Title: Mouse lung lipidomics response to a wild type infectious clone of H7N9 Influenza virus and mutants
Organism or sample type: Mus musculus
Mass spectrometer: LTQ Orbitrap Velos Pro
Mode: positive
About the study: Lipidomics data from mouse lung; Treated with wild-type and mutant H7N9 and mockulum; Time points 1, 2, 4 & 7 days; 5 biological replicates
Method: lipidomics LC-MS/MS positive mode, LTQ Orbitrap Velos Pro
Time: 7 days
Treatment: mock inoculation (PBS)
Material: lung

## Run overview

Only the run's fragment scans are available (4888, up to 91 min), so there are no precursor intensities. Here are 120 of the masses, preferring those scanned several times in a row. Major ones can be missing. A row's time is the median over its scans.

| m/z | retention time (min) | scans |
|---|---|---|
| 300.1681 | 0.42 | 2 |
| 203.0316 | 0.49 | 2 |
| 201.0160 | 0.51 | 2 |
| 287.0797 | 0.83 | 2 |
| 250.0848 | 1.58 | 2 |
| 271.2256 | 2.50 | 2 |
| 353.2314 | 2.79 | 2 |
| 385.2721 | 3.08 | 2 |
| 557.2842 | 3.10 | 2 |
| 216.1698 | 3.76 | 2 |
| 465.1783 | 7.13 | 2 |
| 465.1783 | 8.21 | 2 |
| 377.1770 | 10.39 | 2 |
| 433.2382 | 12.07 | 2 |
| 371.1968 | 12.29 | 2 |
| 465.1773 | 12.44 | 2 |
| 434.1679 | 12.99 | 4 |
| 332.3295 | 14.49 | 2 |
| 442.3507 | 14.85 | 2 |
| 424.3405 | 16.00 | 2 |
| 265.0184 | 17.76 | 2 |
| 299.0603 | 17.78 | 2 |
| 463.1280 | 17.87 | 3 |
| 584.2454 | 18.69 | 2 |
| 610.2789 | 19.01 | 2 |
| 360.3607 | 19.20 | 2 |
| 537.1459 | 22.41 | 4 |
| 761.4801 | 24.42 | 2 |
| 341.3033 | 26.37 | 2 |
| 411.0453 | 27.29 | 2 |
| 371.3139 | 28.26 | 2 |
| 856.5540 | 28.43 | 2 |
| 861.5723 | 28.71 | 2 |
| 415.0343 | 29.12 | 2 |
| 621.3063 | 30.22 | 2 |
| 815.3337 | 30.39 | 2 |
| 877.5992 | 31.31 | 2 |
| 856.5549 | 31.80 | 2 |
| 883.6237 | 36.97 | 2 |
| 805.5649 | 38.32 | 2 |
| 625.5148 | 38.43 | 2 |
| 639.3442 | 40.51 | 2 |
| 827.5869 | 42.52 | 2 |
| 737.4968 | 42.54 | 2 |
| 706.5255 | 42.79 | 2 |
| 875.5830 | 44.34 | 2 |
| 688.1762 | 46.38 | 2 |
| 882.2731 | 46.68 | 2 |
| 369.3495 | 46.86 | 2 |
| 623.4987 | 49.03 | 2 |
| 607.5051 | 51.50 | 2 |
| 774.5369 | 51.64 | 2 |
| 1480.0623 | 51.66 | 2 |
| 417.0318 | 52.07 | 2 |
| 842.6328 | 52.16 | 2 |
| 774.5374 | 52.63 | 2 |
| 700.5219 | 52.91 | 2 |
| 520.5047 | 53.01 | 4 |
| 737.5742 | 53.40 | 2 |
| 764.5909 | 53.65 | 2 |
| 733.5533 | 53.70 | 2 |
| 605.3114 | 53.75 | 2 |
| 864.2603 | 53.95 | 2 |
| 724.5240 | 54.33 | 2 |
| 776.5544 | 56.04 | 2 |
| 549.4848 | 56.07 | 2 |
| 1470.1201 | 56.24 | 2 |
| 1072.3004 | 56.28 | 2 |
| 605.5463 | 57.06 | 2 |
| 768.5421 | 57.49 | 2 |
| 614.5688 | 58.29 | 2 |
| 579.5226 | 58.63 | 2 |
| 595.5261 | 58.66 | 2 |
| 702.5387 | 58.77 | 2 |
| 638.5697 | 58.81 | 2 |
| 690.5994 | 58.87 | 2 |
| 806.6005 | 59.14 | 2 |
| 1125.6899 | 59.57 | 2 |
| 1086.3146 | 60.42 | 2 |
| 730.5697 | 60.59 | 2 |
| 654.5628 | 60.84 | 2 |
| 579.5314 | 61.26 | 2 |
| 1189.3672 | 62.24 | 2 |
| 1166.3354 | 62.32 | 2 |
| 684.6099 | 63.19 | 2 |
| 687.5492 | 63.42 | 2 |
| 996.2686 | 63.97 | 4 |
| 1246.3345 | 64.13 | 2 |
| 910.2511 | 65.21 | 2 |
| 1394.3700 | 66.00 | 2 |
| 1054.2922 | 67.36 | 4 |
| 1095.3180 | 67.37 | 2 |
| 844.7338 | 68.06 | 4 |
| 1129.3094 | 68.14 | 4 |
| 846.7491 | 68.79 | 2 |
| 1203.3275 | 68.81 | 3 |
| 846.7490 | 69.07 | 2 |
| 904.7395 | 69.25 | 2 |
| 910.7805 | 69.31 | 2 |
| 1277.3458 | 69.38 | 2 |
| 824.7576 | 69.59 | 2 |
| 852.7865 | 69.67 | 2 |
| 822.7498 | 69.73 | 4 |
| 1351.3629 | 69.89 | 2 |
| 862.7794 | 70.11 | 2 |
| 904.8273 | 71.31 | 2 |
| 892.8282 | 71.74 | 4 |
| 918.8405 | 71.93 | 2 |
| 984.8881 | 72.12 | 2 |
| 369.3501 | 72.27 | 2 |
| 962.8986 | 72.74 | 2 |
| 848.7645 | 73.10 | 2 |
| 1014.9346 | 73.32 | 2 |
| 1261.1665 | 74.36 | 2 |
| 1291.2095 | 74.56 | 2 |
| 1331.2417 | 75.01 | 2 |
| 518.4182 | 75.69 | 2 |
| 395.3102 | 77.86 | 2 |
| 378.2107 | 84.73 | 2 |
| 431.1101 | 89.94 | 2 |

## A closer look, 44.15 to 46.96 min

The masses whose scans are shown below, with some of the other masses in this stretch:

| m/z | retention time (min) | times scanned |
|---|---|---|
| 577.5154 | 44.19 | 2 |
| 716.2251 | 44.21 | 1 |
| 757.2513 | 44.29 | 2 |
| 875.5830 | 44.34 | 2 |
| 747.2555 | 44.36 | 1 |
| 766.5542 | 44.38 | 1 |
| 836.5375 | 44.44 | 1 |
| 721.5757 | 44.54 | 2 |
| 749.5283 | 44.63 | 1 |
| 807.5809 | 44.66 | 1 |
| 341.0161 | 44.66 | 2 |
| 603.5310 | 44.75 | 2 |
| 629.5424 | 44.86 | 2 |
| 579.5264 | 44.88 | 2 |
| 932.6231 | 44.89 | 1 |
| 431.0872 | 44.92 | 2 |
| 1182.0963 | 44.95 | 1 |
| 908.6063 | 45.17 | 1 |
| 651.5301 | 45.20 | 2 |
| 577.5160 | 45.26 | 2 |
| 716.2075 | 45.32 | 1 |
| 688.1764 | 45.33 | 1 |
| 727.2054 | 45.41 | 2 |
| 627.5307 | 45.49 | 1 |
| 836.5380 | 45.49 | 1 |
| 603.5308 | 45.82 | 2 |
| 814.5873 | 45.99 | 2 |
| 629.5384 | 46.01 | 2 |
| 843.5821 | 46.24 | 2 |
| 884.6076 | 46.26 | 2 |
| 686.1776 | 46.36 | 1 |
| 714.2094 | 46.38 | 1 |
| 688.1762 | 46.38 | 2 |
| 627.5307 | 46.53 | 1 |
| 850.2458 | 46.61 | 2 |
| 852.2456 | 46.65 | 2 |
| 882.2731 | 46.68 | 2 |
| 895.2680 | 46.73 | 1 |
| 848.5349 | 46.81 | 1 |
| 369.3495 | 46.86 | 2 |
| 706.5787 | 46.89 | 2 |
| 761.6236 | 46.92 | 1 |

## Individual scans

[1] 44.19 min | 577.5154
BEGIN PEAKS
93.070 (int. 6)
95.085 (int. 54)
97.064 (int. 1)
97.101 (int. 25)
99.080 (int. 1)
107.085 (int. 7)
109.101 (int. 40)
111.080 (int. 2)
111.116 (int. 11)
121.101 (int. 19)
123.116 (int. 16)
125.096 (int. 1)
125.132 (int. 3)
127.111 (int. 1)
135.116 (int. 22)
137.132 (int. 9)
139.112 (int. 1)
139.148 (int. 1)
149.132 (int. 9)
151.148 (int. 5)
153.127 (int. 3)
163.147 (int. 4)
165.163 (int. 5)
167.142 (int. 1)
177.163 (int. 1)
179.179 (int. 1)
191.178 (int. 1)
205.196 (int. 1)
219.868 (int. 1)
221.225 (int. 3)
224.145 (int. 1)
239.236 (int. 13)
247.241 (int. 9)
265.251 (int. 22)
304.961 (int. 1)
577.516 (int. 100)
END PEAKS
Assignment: The ion is C37H69O4+. Confidence 1.00. Likely class: Glycerolipids.
Peaks: 93.070 = C7H9+; 95.085 = C7H11+; 97.101 = C7H13+; 107.085 = C8H11+; 109.101 = C8H13+; 111.116 = C8H15+; 121.101 = C9H13+; 123.116 = C9H15+; 125.132 = C9H17+; 135.116 = C10H15+; 137.132 = C10H17+; 149.132 = C11H17+; 151.148 = C11H19+; 153.127 = C10H17O+; 163.147 = C12H19+; 165.163 = C12H21+; 221.225 = C16H29+; 239.236 = C16H31O+; 247.241 = C18H31+; 265.251 = C18H33O+; 577.516 = precursor

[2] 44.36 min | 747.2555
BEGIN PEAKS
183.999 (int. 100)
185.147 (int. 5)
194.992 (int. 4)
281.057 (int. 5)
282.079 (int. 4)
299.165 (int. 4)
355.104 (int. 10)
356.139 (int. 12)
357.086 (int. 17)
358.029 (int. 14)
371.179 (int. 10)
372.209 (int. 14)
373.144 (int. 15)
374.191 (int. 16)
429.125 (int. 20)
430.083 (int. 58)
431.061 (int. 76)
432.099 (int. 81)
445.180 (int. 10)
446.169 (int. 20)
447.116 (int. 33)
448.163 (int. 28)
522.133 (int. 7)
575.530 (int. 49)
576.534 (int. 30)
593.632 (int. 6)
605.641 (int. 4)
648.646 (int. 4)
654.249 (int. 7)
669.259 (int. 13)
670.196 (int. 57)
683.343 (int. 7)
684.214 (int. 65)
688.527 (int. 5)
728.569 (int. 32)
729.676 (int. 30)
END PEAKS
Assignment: Formula candidates: C35H43N2O16+, score 0.15. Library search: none.

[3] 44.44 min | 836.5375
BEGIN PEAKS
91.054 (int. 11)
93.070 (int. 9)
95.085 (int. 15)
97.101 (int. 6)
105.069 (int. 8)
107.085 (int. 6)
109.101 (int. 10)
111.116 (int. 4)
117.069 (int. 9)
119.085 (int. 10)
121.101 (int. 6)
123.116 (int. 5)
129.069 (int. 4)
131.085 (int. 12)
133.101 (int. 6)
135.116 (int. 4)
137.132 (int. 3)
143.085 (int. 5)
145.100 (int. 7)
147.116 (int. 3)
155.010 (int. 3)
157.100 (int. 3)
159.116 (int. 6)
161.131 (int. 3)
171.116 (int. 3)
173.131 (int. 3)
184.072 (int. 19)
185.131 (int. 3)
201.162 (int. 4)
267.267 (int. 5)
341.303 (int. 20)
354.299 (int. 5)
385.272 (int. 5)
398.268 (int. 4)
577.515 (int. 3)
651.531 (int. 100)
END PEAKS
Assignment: Level 3: PS 40:6 | C46H78NO10P | [M+H]+.
Peaks: 91.054 = C7H7+; 93.070 = C7H9+; 95.085 = C7H11+; 97.101 = C7H13+; 105.069 = C8H9+; 107.085 = C8H11+; 109.101 = C8H13+; 117.069 = C9H9+; 119.085 = C9H11+; 121.101 = C9H13+; 123.116 = C9H15+; 131.085 = C10H11+; 133.101 = C10H13+; 143.085 = C11H11+; 145.100 = C11H13+; 159.116 = C12H15+; 267.267 = C18H35O+; 341.303 = C21H41O3+; 354.299 = C21H40NO3+; 398.268 = C25H36NO3+

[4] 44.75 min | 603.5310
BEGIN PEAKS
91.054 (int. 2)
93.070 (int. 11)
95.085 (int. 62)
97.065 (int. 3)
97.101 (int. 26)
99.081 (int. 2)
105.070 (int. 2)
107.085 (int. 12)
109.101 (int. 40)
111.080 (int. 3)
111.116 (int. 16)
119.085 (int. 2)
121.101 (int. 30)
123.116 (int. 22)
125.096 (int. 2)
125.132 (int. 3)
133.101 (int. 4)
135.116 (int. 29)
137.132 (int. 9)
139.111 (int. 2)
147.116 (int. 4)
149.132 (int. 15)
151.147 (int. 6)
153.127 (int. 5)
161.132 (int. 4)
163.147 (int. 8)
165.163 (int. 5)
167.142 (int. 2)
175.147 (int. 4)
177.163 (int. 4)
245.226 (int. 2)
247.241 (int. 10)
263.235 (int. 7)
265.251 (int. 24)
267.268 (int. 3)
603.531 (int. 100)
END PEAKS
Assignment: Ion C39H71O4+, likely [M+H-H2O]+ of C39H72O5; structure open. Confidence 0.96. Likely class: Glycerolipids.
Peaks: 93.070 = C7H9+; 95.085 = C7H11+; 97.065 = C6H9O+; 97.101 = C7H13+; 107.085 = C8H11+; 109.101 = C8H13+; 111.080 = C7H11O+; 111.116 = C8H15+; 121.101 = C9H13+; 123.116 = C9H15+; 125.132 = C9H17+; 133.101 = C10H13+; 135.116 = C10H15+; 137.132 = C10H17+; 147.116 = C11H15+; 149.132 = C11H17+; 151.147 = C11H19+; 153.127 = C10H17O+; 161.132 = C12H17+; 163.147 = C12H19+; 165.163 = C12H21+; 175.147 = C13H19+; 177.163 = C13H21+; 247.241 = C18H31+; 263.235 = C18H31O+; 265.251 = C18H33O+; 267.268 = C18H35O+; 603.531 = precursor

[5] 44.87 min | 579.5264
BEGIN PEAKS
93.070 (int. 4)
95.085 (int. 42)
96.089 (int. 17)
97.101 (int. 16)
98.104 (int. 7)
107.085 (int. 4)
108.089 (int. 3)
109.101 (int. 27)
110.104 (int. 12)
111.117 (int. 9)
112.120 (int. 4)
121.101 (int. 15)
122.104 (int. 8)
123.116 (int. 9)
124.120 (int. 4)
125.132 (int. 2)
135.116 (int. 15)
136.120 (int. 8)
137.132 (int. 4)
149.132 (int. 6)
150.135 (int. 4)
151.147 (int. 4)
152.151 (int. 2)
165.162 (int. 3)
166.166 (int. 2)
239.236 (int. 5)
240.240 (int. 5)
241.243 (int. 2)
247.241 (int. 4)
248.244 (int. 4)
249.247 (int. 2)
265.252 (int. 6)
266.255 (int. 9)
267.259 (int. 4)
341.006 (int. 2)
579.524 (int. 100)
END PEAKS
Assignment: Small ions: 165.162 C12H21+, 151.147 C11H19+, 149.132 C11H17+, 137.132 C10H17+, 135.116 C10H15+, 125.132 C9H17+, 123.116 C9H15+, 121.101 C9H13+, 111.117 C8H15+, 109.101 C8H13+, 107.085 C8H11+, 97.101 C7H13+, 95.085 C7H11+, 93.070 C7H9+. Formula: undetermined. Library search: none.

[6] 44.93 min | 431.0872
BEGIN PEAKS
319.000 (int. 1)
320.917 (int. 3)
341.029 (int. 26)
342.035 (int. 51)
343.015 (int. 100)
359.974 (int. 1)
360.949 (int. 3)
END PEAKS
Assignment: Formula candidates: C21H20O8P+, score 0.25. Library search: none.

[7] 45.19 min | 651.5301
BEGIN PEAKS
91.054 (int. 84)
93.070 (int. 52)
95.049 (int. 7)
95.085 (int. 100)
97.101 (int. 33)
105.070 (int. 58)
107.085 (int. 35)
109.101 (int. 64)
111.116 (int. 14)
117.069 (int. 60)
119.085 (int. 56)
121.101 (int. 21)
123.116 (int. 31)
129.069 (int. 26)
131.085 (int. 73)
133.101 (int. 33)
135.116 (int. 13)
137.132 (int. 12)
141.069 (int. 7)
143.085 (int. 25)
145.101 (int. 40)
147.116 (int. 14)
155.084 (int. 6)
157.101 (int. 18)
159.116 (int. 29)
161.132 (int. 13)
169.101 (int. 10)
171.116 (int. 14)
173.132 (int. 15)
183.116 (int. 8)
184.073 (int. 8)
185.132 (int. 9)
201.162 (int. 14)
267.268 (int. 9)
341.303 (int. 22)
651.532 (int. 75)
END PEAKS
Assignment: Ion C43H71O4+, likely [M+H-H2O]+ of C43H72O5; structure open. Confidence 0.95. Likely class: Glycerolipids.
Peaks: 91.054 = C7H7+; 93.070 = C7H9+; 95.049 = C6H7O+; 95.085 = C7H11+; 97.101 = C7H13+; 105.070 = C8H9+; 107.085 = C8H11+; 109.101 = C8H13+; 111.116 = C8H15+; 117.069 = C9H9+; 119.085 = C9H11+; 121.101 = C9H13+; 123.116 = C9H15+; 129.069 = C10H9+; 131.085 = C10H11+; 133.101 = C10H13+; 135.116 = C10H15+; 137.132 = C10H17+; 141.069 = C11H9+; 143.085 = C11H11+; 145.101 = C11H13+; 147.116 = C11H15+; 155.084 = C12H11+; 157.101 = C12H13+; 159.116 = C12H15+; 161.132 = C12H17+; 169.101 = C13H13+; 171.116 = C13H15+; 173.132 = C13H17+; 183.116 = C14H15+; 185.132 = C14H17+; 201.162 = C15H21+; 267.268 = C18H35O+; 341.303 = C21H41O3+; 651.532 = precursor

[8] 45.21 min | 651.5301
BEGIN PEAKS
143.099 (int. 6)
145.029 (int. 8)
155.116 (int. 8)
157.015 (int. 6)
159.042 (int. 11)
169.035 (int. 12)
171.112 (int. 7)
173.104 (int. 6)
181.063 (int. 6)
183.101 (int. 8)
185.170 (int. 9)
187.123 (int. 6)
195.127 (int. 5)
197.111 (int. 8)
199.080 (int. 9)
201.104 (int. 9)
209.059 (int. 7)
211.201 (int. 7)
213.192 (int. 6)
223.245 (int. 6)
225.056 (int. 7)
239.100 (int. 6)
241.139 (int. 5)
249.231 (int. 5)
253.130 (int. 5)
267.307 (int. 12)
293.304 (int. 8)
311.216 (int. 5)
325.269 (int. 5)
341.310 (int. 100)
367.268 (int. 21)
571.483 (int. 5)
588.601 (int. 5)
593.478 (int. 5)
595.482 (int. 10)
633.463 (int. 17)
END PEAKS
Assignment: The ion is C43H71O4+. A better scan would help confirm this. Much of the strong signal is not assigned to this ion.

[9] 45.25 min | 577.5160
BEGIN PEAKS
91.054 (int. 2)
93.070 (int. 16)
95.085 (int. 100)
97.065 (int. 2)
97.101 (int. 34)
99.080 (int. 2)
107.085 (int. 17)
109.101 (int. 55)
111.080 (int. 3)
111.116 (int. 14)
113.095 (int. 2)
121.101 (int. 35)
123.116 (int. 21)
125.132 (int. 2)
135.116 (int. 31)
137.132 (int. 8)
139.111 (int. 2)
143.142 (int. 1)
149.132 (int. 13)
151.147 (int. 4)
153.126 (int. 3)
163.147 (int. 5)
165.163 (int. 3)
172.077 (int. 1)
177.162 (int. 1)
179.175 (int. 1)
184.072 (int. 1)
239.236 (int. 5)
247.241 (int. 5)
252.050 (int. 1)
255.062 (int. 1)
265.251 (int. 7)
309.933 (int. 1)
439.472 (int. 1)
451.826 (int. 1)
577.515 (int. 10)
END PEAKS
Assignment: The ion is C37H69O4+. Confidence 1.00. Likely class: Glycerolipids.
Peaks: 93.070 = C7H9+; 95.085 = C7H11+; 97.101 = C7H13+; 107.085 = C8H11+; 109.101 = C8H13+; 111.116 = C8H15+; 121.101 = C9H13+; 123.116 = C9H15+; 135.116 = C10H15+; 137.132 = C10H17+; 149.132 = C11H17+; 151.147 = C11H19+; 163.147 = C12H19+; 239.236 = C16H31O+; 247.241 = C18H31+; 265.251 = C18H33O+; 577.515 = precursor

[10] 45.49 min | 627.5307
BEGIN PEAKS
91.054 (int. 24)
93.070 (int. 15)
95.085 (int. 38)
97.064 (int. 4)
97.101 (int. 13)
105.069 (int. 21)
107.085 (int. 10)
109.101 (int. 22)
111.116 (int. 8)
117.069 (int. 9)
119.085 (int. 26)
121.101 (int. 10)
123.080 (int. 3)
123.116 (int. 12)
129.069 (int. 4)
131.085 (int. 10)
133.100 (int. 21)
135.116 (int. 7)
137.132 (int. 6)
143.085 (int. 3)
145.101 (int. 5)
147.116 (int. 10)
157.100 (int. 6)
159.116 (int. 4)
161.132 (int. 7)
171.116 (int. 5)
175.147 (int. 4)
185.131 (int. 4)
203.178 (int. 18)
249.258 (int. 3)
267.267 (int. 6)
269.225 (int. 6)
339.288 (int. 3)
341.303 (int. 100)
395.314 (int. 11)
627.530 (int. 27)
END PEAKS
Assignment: Ion C41H71O4+, likely [M+H-H2O]+ of C41H72O5; structure open. Confidence 0.95. Likely class: Glycerolipids.
Peaks: 91.054 = C7H7+; 93.070 = C7H9+; 95.085 = C7H11+; 97.101 = C7H13+; 105.069 = C8H9+; 107.085 = C8H11+; 109.101 = C8H13+; 111.116 = C8H15+; 117.069 = C9H9+; 119.085 = C9H11+; 121.101 = C9H13+; 123.116 = C9H15+; 129.069 = C10H9+; 131.085 = C10H11+; 133.100 = C10H13+; 135.116 = C10H15+; 137.132 = C10H17+; 145.101 = C11H13+; 147.116 = C11H15+; 157.100 = C12H13+; 159.116 = C12H15+; 161.132 = C12H17+; 171.116 = C13H15+; 185.131 = C14H17+; 203.178 = C15H23+; 267.267 = C18H35O+; 269.225 = C20H29+; 341.303 = C21H41O3+; 395.314 = C24H43O4+; 627.530 = precursor

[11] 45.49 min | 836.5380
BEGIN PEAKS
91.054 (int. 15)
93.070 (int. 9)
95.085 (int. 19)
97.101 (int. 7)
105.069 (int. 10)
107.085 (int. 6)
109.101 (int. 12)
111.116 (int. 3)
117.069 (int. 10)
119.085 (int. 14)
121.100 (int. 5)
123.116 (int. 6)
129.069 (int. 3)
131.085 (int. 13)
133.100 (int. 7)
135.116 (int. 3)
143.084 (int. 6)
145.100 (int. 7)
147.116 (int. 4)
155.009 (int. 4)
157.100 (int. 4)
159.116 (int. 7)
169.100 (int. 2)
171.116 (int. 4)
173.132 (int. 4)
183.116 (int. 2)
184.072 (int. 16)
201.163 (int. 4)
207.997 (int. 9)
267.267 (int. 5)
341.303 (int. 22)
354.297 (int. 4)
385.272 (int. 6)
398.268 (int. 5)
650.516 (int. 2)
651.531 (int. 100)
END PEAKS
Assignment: Lipid: PS 40:6 (C46H78NO10P, [M+H]+).
Peaks: 91.054 = C7H7+; 93.070 = C7H9+; 95.085 = C7H11+; 97.101 = C7H13+; 105.069 = C8H9+; 107.085 = C8H11+; 109.101 = C8H13+; 117.069 = C9H9+; 119.085 = C9H11+; 121.100 = C9H13+; 123.116 = C9H15+; 131.085 = C10H11+; 133.100 = C10H13+; 143.084 = C11H11+; 145.100 = C11H13+; 147.116 = C11H15+; 157.100 = C12H13+; 159.116 = C12H15+; 201.163 = C15H21+; 267.267 = C18H35O+; 341.303 = C21H41O3+; 398.268 = C25H36NO3+

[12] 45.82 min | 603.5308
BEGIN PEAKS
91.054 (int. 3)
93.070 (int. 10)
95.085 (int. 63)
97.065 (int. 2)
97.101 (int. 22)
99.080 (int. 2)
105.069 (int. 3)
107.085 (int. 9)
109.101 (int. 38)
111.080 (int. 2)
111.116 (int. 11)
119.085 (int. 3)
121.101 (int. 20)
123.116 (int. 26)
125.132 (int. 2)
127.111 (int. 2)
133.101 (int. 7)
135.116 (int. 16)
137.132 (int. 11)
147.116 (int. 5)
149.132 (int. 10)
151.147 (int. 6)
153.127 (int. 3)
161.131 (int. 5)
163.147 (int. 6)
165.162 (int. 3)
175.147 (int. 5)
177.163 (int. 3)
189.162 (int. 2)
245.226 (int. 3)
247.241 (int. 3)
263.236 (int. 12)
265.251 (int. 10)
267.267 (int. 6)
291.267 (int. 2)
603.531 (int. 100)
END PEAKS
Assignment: Ion C39H71O4+, likely [M+H-H2O]+ of C39H72O5; structure open. Confidence 0.92. Likely class: Glycerolipids.
Peaks: 91.054 = C7H7+; 93.070 = C7H9+; 95.085 = C7H11+; 97.101 = C7H13+; 105.069 = C8H9+; 107.085 = C8H11+; 109.101 = C8H13+; 111.116 = C8H15+; 119.085 = C9H11+; 121.101 = C9H13+; 123.116 = C9H15+; 133.101 = C10H13+; 135.116 = C10H15+; 137.132 = C10H17+; 147.116 = C11H15+; 149.132 = C11H17+; 151.147 = C11H19+; 153.127 = C10H17O+; 161.131 = C12H17+; 163.147 = C12H19+; 165.162 = C12H21+; 175.147 = C13H19+; 177.163 = C13H21+; 245.226 = C18H29+; 247.241 = C18H31+; 263.236 = C18H31O+; 265.251 = C18H33O+; 267.267 = C18H35O+; 603.531 = precursor

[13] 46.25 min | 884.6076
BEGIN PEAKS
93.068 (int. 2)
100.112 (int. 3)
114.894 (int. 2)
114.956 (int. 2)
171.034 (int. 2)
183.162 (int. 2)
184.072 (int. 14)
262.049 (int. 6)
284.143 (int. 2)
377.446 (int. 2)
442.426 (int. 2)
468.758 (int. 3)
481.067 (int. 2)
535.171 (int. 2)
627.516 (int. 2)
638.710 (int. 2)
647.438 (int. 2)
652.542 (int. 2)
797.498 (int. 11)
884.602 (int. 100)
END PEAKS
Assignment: PC 44:9, C52H86NO8P, [M+H]+; phosphatidylcholine by its class-specific fragments.
Peaks: 100.112 = C6H14N+; 184.072 = C5H15NO4P+; 284.143 = C21H18N+; 647.438 = C38H64O6P+

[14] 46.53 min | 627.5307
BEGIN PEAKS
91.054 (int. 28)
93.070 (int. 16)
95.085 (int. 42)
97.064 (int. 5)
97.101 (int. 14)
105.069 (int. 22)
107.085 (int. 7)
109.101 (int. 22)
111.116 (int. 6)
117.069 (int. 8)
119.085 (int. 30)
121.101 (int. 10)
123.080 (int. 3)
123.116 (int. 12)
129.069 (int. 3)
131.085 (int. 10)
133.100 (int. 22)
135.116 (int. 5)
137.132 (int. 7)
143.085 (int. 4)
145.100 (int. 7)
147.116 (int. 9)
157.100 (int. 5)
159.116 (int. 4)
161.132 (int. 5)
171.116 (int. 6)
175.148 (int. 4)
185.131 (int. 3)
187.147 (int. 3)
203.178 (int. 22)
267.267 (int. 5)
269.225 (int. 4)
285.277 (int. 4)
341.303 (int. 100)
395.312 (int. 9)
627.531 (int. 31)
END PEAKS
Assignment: Ion C41H71O4+, likely [M+H-H2O]+ of C41H72O5; structure open. Confidence 0.95. Likely class: Glycerolipids.
Peaks: 91.054 = C7H7+; 93.070 = C7H9+; 95.085 = C7H11+; 97.064 = C6H9O+; 97.101 = C7H13+; 105.069 = C8H9+; 107.085 = C8H11+; 109.101 = C8H13+; 111.116 = C8H15+; 117.069 = C9H9+; 119.085 = C9H11+; 121.101 = C9H13+; 123.116 = C9H15+; 131.085 = C10H11+; 133.100 = C10H13+; 135.116 = C10H15+; 137.132 = C10H17+; 145.100 = C11H13+; 147.116 = C11H15+; 157.100 = C12H13+; 161.132 = C12H17+; 171.116 = C13H15+; 203.178 = C15H23+; 267.267 = C18H35O+; 269.225 = C20H29+; 341.303 = C21H41O3+; 395.312 = C24H43O4+; 627.531 = precursor

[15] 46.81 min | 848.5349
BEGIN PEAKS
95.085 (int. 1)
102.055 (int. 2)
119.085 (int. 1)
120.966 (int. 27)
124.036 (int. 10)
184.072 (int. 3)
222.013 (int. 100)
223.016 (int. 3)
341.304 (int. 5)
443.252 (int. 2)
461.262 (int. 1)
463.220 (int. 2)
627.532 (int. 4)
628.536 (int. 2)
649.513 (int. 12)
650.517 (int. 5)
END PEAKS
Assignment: Ion formula probably C45H80NNaO10P+. Confidence 0.50.
Chance of each structure for C45H80NO10P [M+Na]+: CCCCCC=CCC=CCC=CCC=CCCCC(=O)OC(COC(=O)CCCCCCCCCCCCCCCCC)COP(=O)(O)OCCNCC(=O)O: 0.45; not listed: 0.55
Peaks: 124.036 = C4H7NNaO2+; 222.013 = C4H10NNaO6P+; 341.304 = C21H41O3+

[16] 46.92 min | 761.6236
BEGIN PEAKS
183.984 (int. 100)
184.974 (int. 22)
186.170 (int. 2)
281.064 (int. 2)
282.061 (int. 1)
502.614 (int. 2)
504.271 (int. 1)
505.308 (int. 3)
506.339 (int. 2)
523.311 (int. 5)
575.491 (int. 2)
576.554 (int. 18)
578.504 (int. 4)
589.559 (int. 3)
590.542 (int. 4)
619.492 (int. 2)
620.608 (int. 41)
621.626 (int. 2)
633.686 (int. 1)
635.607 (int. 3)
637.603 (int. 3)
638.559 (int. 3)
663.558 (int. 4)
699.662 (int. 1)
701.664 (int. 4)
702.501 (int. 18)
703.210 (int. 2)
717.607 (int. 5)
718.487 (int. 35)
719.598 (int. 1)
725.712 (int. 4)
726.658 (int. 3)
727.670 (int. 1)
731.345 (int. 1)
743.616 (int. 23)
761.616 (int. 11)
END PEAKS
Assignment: Precursor loses H2O to 743.616, C2H8NO4P to 620.608. Formula: undetermined. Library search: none.

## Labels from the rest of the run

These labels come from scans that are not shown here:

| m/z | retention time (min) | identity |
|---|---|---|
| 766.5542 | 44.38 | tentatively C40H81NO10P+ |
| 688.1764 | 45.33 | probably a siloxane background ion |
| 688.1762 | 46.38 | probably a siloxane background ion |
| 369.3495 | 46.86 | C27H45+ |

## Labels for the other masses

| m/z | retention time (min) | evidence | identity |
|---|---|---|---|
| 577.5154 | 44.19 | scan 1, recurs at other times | C37H69O4+ (perhaps background, or a peak's tail) |
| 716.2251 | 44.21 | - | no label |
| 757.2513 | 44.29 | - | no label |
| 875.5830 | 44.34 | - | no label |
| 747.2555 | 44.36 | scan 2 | no label |
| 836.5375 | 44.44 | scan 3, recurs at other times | PS 40:6, C46H78NO10P [M+H]+ (perhaps background, or a peak's tail) |
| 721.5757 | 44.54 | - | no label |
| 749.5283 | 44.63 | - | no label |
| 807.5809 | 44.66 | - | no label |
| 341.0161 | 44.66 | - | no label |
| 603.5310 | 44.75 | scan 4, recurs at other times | probably C39H72O5 [M+H-H2O]+ (perhaps background, or a peak's tail) |
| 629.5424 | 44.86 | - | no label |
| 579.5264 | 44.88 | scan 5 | no label |
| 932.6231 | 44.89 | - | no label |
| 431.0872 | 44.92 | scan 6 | no label |
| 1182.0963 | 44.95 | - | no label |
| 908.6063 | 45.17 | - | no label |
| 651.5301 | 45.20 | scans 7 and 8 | probably C43H72O5 [M+H-H2O]+ |
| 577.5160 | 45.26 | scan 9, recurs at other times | C37H69O4+ (perhaps background, or a peak's tail) |
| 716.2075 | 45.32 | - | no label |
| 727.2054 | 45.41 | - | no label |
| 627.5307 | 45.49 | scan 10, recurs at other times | probably C41H72O5 [M+H-H2O]+ (perhaps background, or a peak's tail) |
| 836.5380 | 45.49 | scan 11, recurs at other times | PS 40:6, C46H78NO10P [M+H]+ (perhaps background, or a peak's tail) |
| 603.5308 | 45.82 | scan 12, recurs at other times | probably C39H72O5 [M+H-H2O]+ (perhaps background, or a peak's tail) |
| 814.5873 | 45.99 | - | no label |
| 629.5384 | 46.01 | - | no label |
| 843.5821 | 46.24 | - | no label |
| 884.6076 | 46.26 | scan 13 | PC 44:9, C52H86NO8P [M+H]+ |
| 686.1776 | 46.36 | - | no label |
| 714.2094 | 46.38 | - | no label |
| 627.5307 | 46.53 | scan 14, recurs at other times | probably C41H72O5 [M+H-H2O]+ (perhaps background, or a peak's tail) |
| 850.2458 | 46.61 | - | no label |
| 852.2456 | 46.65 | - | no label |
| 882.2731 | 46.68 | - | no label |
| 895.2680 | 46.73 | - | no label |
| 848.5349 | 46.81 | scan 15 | tentatively C45H80NNaO10P+ |
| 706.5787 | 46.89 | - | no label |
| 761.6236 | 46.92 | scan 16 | no label |